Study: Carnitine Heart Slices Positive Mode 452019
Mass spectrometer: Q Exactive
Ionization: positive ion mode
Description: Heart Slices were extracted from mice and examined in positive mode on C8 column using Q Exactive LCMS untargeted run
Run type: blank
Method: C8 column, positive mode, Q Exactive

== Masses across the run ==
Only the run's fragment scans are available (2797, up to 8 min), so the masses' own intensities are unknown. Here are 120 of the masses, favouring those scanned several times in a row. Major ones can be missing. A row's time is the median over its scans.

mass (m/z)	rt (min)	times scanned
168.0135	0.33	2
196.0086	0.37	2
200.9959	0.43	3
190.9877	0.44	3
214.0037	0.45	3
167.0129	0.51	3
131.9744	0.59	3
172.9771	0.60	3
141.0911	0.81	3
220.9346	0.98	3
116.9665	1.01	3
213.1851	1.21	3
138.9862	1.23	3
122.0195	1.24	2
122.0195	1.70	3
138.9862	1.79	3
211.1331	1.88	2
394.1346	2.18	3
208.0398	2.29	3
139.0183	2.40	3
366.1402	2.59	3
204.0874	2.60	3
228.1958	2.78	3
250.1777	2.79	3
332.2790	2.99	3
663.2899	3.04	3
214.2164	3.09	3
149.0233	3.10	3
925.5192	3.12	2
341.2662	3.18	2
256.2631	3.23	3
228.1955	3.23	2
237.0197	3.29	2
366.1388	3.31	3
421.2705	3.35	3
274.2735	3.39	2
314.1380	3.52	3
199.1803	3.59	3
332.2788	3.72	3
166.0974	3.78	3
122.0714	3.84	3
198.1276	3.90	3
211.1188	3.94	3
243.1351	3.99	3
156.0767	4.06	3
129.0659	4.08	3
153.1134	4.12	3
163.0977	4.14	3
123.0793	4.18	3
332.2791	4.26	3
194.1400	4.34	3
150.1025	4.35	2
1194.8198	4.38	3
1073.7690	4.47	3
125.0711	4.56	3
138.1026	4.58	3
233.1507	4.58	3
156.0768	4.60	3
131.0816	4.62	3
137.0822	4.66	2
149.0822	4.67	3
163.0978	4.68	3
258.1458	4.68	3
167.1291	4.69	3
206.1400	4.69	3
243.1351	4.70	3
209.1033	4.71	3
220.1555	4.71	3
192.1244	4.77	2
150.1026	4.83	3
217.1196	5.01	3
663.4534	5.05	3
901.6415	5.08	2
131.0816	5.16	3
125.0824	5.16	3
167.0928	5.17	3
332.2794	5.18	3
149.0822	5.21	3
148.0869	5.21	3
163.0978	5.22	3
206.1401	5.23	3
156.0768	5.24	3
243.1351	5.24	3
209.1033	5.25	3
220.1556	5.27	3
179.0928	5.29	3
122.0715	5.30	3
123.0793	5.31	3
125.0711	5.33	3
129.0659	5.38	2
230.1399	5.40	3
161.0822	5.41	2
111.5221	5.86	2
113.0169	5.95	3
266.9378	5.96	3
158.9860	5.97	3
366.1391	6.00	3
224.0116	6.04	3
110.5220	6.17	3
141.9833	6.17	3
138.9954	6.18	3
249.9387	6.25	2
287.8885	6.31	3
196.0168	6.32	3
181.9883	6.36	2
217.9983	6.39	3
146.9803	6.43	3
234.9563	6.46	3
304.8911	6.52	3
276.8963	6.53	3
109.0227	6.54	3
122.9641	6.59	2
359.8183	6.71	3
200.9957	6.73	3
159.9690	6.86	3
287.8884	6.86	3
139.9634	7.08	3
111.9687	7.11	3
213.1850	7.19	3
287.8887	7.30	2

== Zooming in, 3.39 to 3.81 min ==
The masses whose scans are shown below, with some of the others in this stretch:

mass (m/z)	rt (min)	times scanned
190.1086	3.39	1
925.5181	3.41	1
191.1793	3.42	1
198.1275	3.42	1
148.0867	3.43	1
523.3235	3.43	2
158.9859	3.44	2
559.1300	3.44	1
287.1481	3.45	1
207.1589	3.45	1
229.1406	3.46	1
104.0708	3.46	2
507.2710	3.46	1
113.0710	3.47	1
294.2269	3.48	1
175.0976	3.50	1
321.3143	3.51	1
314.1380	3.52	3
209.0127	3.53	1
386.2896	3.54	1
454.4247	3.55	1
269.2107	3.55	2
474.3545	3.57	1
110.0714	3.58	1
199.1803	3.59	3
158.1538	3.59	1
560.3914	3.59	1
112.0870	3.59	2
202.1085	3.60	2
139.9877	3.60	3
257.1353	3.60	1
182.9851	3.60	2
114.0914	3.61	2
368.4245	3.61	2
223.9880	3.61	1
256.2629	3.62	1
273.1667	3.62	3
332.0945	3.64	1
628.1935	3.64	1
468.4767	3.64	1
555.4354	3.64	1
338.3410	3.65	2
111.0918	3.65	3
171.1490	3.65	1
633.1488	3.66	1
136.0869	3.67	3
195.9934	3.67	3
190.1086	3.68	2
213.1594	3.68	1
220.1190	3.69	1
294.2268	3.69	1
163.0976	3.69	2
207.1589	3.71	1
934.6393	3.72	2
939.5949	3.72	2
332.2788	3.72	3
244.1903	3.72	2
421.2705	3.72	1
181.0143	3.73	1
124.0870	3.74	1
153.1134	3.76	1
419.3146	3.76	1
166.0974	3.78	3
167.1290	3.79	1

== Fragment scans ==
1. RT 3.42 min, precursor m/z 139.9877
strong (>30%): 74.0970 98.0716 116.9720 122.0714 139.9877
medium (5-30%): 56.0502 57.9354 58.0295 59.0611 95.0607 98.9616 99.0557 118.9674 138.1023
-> Likely inorganic or metal-containing ion. This scan alone may not settle the call. Confidence 0.78.

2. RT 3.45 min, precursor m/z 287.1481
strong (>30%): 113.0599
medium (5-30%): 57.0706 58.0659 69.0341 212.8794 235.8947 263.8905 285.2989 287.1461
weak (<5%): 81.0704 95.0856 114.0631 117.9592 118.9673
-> [M+H]+ of C14H22O6; best candidate, uncertain: C=C(C)C(=O)OCCOCCOCCOC(=O)C(=C)C. Confidence 0.61.
Candidates for C14H22O6 [M+H]+, with the chance of each: 61% C=C(C)C(=O)OCCOCCOCCOC(=O)C(=C)C; 39% not listed
Fragment ions: 113.0599 C6H9O2+; 81.0704 C6H9+; 69.0341 C4H5O+; 57.0706 C4H9+

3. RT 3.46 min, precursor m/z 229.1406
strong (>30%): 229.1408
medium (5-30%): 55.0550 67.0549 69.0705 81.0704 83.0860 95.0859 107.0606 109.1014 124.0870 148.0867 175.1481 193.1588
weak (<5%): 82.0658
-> C10H22NaO4+; most likely C10H22O4 as [M+Na]+. No structure assigned. Another ion of the same compound would help confirm this. Confidence 0.83.
Fragment ions: 229.1408 C10H22NaO4+ (precursor); 109.1014 C8H13+; 95.0859 C7H11+; 83.0860 C6H11+; 81.0704 C6H9+; 69.0705 C5H9+; 67.0549 C5H7+; 55.0550 C4H7+

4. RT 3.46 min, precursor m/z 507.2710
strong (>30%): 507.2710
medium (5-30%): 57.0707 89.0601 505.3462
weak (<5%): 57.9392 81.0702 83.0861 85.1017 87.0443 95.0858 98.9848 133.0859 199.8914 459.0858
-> Ion formula probably C29H40NaO6+. Another ion of the same compound would help confirm this. Confidence 0.66.
Fragment ions: 507.2710 C29H40NaO6+ (precursor); 95.0858 C7H11+; 87.0443 C4H7O2+; 85.1017 C6H13+; 83.0861 C6H11+; 81.0702 C6H9+; 57.0707 C4H9+

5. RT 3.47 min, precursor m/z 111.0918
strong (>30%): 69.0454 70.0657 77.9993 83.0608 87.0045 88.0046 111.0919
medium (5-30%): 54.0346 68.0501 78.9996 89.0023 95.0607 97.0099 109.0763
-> Composition C6H11N2+; not identified further.

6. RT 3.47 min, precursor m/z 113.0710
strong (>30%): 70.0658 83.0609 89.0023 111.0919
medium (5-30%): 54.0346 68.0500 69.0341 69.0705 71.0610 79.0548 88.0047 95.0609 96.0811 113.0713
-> C5H9N2O+; most likely C5H8N2O as [M+H]+. No structure assigned. Confidence 0.73.
Candidates for C5H8N2O [M+H]+, with the chance of each: 5% 2H-pyrimidin-1-ylmethanol, OCN1C=CC=NC1; 5% 3-(2-oxoethylamino)propanenitrile, N#CCCNCC=O; 90% not listed
Fragment ions: 113.0713 C5H9N2O+ (precursor); 95.0609 C5H7N2+ (H2O lost); 83.0609 C4H7N2+ (CH2O lost); 71.0610 C3H7N2+ (C2H2O lost); 70.0658 C4H8N+ (HNCO lost); 69.0341 C4H5O+ (CH4N2 lost); 68.0500 C4H6N+ (CH3NO lost); 54.0346 C3H4N+ (C2H5NO lost)

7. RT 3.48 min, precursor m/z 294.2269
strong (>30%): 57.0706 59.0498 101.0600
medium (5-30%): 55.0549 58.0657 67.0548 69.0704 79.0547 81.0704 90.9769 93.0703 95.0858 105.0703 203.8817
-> Composition C14H32NO5+; not identified further. Confidence 0.92.
Fragment ions: 105.0703 C8H9+; 101.0600 C5H9O2+; 95.0858 C7H11+; 93.0703 C7H9+; 81.0704 C6H9+; 79.0547 C6H7+; 69.0704 C5H9+; 67.0548 C5H7+; 59.0498 C3H7O+; 57.0706 C4H9+; 55.0549 C4H7+

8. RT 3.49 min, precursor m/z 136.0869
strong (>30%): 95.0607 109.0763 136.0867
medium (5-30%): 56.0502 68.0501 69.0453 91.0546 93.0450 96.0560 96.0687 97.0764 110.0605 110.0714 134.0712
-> Composition C7H10N3+; not identified further. Confidence 0.94.
Fragment ions: 136.0867 C7H10N3+ (precursor); 110.0714 C5H8N3+ (C2H2 lost); 109.0763 C6H9N2+ (HCN lost); 97.0764 C5H9N2+ (C2HN lost); 96.0560 C4H6N3+ (C3H4 lost); 95.0607 C5H7N2+ (C2H3N lost); 93.0450 C5H5N2+ (C2H5N lost); 69.0453 C3H5N2+ (C4H5N lost); 68.0501 C4H6N+ (C3H4N2 lost); 56.0502 C3H6N+ (C4H4N2 lost)

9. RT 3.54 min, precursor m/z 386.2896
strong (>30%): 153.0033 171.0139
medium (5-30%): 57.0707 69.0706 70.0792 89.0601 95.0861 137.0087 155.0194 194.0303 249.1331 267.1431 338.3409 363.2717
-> Small ions: 95.0861 C7H11+, 89.0601 C4H9O2+, 69.0706 C5H9+. Formula: undetermined. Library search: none.

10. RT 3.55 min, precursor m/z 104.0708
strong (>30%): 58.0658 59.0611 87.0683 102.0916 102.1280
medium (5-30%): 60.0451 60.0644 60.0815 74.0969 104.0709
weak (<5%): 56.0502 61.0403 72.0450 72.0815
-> Ion formula probably C4H10NO2+. Some main peaks are unassigned, so the spectrum may be mixed.

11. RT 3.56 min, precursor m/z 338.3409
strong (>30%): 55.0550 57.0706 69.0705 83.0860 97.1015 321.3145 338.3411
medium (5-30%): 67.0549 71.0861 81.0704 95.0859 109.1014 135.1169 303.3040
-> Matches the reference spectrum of FA 22:1 amide: C22H43NO, ion [M+H]+. Double-bond position and branching are not determined.
Fragment ions: 338.3411 C22H44NO+ (precursor); 135.1169 C10H15+; 109.1014 C8H13+; 97.1015 C7H13+; 95.0859 C7H11+; 83.0860 C6H11+; 81.0704 C6H9+; 71.0861 C5H11+; 69.0705 C5H9+; 67.0549 C5H7+; 57.0706 C4H9+; 55.0550 C4H7+

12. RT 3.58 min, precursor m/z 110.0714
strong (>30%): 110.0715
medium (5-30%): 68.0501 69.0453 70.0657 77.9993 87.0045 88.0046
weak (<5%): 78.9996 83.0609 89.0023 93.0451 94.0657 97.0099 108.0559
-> Composition C5H8N3+; not identified further. This scan alone may not settle the call.

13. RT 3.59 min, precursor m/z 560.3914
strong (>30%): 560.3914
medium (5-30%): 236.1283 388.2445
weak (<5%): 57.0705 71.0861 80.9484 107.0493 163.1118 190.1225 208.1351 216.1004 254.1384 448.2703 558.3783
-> Small ions: 163.1118 C11H15O+, 107.0493 C7H7O+, 71.0861 C5H11+, 57.0705 C4H9+. Formula: undetermined. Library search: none.

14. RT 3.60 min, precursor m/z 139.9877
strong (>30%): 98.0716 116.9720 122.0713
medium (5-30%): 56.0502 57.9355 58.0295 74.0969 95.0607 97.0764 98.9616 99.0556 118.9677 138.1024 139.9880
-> Formula: undetermined. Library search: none.

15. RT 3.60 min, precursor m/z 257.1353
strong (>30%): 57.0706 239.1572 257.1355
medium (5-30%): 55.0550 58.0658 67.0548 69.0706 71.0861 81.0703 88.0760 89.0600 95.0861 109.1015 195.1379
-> Ion formula probably C11H22NaO5+. This scan alone may not settle the call. Confidence 0.72.
Fragment ions: 257.1355 C11H22NaO5+ (precursor); 109.1015 C8H13+; 95.0861 C7H11+; 89.0600 C4H9O2+; 81.0703 C6H9+; 71.0861 C5H11+; 69.0706 C5H9+; 67.0548 C5H7+; 57.0706 C4H9+; 55.0550 C4H7+

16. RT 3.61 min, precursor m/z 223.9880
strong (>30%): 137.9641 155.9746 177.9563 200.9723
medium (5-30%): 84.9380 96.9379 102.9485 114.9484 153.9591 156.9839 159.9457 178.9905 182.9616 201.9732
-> Likely inorganic or metal-containing ion. Confidence 0.80.

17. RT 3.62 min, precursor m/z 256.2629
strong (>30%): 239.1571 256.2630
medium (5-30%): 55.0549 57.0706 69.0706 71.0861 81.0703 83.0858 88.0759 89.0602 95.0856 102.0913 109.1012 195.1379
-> Composition C16H34NO+; not identified further. Confidence 1.00.
Fragment ions: 256.2630 C16H34NO+ (precursor); 109.1012 C8H13+; 102.0913 C5H12NO+; 95.0856 C7H11+; 88.0759 C4H10NO+; 83.0858 C6H11+; 81.0703 C6H9+; 71.0861 C5H11+; 69.0706 C5H9+; 57.0706 C4H9+; 55.0549 C4H7+

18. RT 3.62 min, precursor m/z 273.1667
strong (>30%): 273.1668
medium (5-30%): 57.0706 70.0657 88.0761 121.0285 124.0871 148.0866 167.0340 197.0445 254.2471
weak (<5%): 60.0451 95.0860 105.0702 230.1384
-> Ion formula probably C10H21N6O3+. This spectrum alone may not be enough to confirm it. Confidence 0.59.
Candidates for C10H20N6O3 [M+H]+, with the chance of each: 9% NC(N)=NCCCC(N)C(=O)NCC(=O)NCC=O; 7% CC(=O)NC(CCCN=C(N)N)C(=O)NCC(N)=O (in silico); 3% NCC(=O)NC(CCCN=C(N)N)C(=O)NCC=O; 81% not listed
Fragment ions: 273.1668 C10H21N6O3+ (precursor); 148.0866 C8H10N3+; 124.0871 C6H10N3+; 88.0761 C4H10NO+; 70.0657 C4H8N+; 60.0451 C2H6NO+; 57.0706 C4H9+

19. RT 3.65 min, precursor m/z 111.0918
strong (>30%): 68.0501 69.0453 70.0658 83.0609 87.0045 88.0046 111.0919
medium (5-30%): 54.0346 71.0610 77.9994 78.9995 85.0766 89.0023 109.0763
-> Composition C6H11N2+; not identified further. Confidence 1.00.
Fragment ions: 111.0919 C6H11N2+ (precursor); 85.0766 C4H9N2+ (C2H2 lost); 83.0609 C4H7N2+ (C2H4 lost); 71.0610 C3H7N2+ (C3H4 lost); 70.0658 C4H8N+ (C2H3N lost); 69.0453 C3H5N2+ (C3H6 lost); 68.0501 C4H6N+ (C2H5N lost); 54.0346 C3H4N+ (C3H7N lost)

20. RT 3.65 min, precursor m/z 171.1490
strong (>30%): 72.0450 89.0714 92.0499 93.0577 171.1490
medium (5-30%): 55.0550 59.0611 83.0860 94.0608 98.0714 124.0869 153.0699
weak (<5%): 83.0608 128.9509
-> C9H19N2O+; most likely C9H18N2O as [M+H]+. No structure assigned. Confidence 0.90.
Candidates for C9H18N2O [M+H]+, with the chance of each: 36% 3-Cyclohexyl-1,1-dimethylurea, CN(C)C(=O)NC1CCCCC1; 64% not listed
Fragment ions: 171.1490 C9H19N2O+ (precursor); 93.0577 C6H7N+•; 92.0499 C6H6N+; 89.0714 C3H9N2O+ (C6H10 lost); 83.0860 C6H11+ (C3H8N2O lost); 83.0608 C4H7N2+ (C5H12O lost); 72.0450 C3H6NO+ (C6H13N lost); 59.0611 C2H7N2+; 55.0550 C4H7+

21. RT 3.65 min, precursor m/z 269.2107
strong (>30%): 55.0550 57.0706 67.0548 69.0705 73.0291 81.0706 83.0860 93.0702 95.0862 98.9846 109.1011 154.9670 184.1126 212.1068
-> Composition C16H29O3+; not identified further. Confidence 1.00.
Fragment ions: 109.1011 C8H13+; 95.0862 C7H11+; 93.0702 C7H9+; 83.0860 C6H11+; 81.0706 C6H9+; 73.0291 C3H5O2+; 69.0705 C5H9+; 67.0548 C5H7+; 57.0706 C4H9+; 55.0550 C4H7+

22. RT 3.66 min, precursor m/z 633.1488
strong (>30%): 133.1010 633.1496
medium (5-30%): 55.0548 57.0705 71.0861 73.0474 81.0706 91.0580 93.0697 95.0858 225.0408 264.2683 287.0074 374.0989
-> Small ions: 133.1010 C10H13+, 95.0858 C7H11+, 93.0697 C7H9+, 81.0706 C6H9+, 71.0861 C5H11+, 57.0705 C4H9+, 55.0548 C4H7+. Formula: undetermined. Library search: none.

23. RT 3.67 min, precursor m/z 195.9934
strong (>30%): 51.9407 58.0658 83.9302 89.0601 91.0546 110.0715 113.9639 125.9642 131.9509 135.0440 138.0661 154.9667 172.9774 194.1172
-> Likely inorganic or metal-containing ion. This scan alone may not settle the call. Confidence 0.78.

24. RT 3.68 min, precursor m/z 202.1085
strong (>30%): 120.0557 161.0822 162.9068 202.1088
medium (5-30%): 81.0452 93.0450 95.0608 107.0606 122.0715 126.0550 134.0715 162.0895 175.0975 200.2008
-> Ion formula probably C10H12N5+. Confidence 0.63.
Fragment ions: 202.1088 C10H12N5+ (precursor); 175.0975 C9H11N4+ (HCN lost); 162.0895 C8H10N4+•; 161.0822 C8H9N4+ (C2H3N lost); 134.0715 C7H8N3+ (C3H4N2 lost); 122.0715 C6H8N3+ (C4H4N2 lost); 120.0557 C6H6N3+ (C4H6N2 lost); 107.0606 C6H7N2+ (C4H5N3 lost); 95.0608 C5H7N2+; 93.0450 C5H5N2+; 81.0452 C4H5N2+

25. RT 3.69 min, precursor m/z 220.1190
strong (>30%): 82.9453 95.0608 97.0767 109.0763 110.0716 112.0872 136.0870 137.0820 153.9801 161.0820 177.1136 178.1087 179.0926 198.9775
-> Composition C10H14N5O+; not identified further. Another ion of the same compound would help confirm this. Confidence 0.92.
Fragment ions: 179.0926 C8H11N4O+ (C2H3N lost); 178.1087 C8H12N5+ (C2H2O lost); 161.0820 C8H9N4+ (C2H5NO lost); 137.0820 C6H9N4+ (C4H5NO lost); 136.0870 C7H10N3+ (C3H4N2O lost); 112.0872 C5H10N3+; 110.0716 C5H8N3+; 109.0763 C6H9N2+; 97.0767 C5H9N2+; 95.0608 C5H7N2+

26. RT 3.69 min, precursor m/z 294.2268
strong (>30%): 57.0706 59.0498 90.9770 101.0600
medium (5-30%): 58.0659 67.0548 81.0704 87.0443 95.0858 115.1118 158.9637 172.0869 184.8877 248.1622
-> Ion formula probably C14H32NO5+. Another ion of the same compound would help confirm this. Confidence 0.75.
Fragment ions: 115.1118 C7H15O+; 101.0600 C5H9O2+; 95.0858 C7H11+; 87.0443 C4H7O2+; 81.0704 C6H9+; 67.0548 C5H7+; 59.0498 C3H7O+; 57.0706 C4H9+

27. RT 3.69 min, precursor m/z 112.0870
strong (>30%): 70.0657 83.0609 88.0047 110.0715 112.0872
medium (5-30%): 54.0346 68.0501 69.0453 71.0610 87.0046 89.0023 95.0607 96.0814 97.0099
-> C5H10N3+; most likely C5H9N3 as [M+H]+. No structure assigned. Confidence 0.91.
Fragment ions: 112.0872 C5H10N3+ (precursor); 95.0607 C5H7N2+ (NH3 lost); 83.0609 C4H7N2+ (CH3N lost); 71.0610 C3H7N2+ (C2H3N lost); 70.0657 C4H8N+ (CH2N2 lost); 69.0453 C3H5N2+ (C2H5N lost); 68.0501 C4H6N+ (CH4N2 lost); 54.0346 C3H4N+ (C2H6N2 lost)

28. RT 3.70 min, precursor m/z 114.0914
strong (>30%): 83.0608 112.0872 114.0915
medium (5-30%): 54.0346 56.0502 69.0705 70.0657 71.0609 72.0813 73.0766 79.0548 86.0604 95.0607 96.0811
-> C6H12NO+; most likely C6H11NO as [M+H]+. No structure assigned.

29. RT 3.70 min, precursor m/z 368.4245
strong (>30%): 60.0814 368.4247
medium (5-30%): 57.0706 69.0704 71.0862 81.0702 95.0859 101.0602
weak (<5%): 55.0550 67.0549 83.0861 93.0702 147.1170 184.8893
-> Ion formula probably C25H54N+. Confidence 0.83.
Fragment ions: 368.4247 C25H54N+ (precursor); 83.0861 C6H11+; 71.0862 C5H11+; 69.0704 C5H9+; 60.0814 C3H10N+; 57.0706 C4H9+; 55.0550 C4H7+

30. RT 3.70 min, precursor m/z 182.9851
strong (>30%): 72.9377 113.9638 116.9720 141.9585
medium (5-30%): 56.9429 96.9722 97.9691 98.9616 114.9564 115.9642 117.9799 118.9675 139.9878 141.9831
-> Likely inorganic or metal-containing ion. Confidence 0.65.

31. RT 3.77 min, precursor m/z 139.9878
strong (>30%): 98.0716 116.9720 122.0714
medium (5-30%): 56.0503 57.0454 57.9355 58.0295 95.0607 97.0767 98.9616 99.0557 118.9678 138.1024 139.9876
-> Formula: undetermined. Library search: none.

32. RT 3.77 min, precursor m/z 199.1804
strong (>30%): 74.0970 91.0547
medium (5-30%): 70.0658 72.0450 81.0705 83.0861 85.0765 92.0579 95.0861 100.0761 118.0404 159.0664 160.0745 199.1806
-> Ion formula probably C11H23N2O+. Another ion of the same compound would help confirm this. Confidence 0.83.
Fragment ions: 199.1806 C11H23N2O+ (precursor); 100.0761 C5H10NO+ (C6H13N lost); 95.0861 C7H11+; 91.0547 C7H7+; 85.0765 C4H9N2+; 83.0861 C6H11+; 81.0705 C6H9+; 74.0970 C4H12N+; 72.0450 C3H6NO+; 70.0658 C4H8N+

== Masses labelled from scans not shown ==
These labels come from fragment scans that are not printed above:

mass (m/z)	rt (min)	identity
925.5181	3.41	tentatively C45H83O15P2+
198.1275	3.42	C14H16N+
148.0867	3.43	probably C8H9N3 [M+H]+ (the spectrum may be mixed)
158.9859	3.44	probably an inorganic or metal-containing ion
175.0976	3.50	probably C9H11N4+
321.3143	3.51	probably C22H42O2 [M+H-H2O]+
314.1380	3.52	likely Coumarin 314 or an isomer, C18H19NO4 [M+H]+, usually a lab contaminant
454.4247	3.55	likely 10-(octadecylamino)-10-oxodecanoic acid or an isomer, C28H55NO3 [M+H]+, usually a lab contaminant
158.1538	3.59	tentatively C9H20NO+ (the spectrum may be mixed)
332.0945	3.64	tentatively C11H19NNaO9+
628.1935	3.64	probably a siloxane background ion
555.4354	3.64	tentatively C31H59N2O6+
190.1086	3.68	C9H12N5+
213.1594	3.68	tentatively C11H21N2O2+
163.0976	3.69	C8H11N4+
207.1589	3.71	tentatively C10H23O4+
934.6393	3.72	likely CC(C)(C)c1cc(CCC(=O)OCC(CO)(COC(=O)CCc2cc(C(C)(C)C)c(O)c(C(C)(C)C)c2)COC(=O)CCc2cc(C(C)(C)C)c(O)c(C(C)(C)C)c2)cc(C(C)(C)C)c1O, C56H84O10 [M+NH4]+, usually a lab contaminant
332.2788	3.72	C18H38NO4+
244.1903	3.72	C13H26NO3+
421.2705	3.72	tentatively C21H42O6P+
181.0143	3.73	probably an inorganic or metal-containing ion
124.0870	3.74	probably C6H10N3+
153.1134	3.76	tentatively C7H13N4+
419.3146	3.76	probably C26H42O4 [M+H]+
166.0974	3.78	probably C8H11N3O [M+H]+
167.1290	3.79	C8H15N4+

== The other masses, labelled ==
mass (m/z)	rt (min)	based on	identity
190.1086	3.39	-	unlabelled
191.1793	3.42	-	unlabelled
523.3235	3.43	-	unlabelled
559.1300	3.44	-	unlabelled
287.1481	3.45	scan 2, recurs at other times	tentatively C=C(C)C(=O)OCCOCCOCCOC(=O)C(=C)C, C14H22O6 [M+H]+, usually a lab contaminant (perhaps background, or a peak's tail)
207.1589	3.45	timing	probably [M+H]+ of the molecule that gives 229.1406 (C10H22O4)
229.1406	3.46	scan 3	probably C10H22O4 [M+Na]+
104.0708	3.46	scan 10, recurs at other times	tentatively C4H10NO2+ (the spectrum may be mixed) (perhaps background, or a peak's tail)
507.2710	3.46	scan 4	tentatively C29H40NaO6+
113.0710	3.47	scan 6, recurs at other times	probably C5H8N2O [M+H]+ (perhaps background, or a peak's tail)
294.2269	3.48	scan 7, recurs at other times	C14H32NO5+ (perhaps background, or a peak's tail)
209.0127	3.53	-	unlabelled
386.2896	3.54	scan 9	unlabelled
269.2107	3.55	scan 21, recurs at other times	C16H29O3+ (perhaps background, or a peak's tail)
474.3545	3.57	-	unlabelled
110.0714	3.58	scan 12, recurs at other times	probably C5H8N3+ (perhaps background, or a peak's tail)
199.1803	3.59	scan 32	tentatively C11H23N2O+
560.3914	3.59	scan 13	unlabelled
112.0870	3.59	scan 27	probably C5H9N3 [M+H]+
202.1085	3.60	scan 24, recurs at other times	tentatively C10H12N5+ (perhaps background, or a peak's tail)
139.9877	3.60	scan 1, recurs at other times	probably an inorganic or metal-containing ion (perhaps background, or a peak's tail)
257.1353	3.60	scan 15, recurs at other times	tentatively C11H22NaO5+ (perhaps background, or a peak's tail)
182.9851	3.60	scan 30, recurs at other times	probably an inorganic or metal-containing ion (perhaps background, or a peak's tail)
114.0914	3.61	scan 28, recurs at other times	probably C6H11NO [M+H]+ (perhaps background, or a peak's tail)
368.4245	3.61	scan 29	tentatively C25H54N+
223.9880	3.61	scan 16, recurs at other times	probably an inorganic or metal-containing ion (perhaps background, or a peak's tail)
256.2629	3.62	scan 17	C16H34NO+
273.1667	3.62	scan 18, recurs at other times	tentatively C10H21N6O3+ (perhaps background, or a peak's tail)
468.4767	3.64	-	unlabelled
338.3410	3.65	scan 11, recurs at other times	putatively FA 22:1 amide, C22H43NO [M+H]+, usually a lab contaminant (perhaps background, or a peak's tail)
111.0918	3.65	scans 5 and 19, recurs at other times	probably C6H11N2+ (perhaps background, or a peak's tail)
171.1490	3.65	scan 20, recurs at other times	probably C9H18N2O [M+H]+ (perhaps background, or a peak's tail)
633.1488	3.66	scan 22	unlabelled
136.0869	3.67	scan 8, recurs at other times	C7H10N3+ (perhaps background, or a peak's tail)
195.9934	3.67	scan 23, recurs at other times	probably an inorganic or metal-containing ion (perhaps background, or a peak's tail)
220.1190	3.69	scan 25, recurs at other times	probably C10H14N5O+ (perhaps background, or a peak's tail)
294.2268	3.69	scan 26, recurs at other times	tentatively C14H32NO5+ (perhaps background, or a peak's tail)
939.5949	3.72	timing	probably [M+Na]+ of the molecule that gives 934.6393 (C56H84O10), usually a lab contaminant

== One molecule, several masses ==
- At 3.46 min, 2 masses probably come from one molecule, C10H22O4: 229.1406 [M+Na]+ and 207.1589 [M+H]+.
- At 3.72 min, 2 masses probably come from one molecule, likely CC(C)(C)c1cc(CCC(=O)OCC(CO)(COC(=O)CCc2cc(C(C)(C)C)c(O)c(C(C)(C)C)c2)COC(=O)CCc2cc(C(C)(C)C)c(O)c(C(C)(C)C)c2)cc(C(C)(C)C)c1O (C56H84O10), usually a lab contaminant: 934.6393 [M+NH4]+ and 939.5949 [M+Na]+.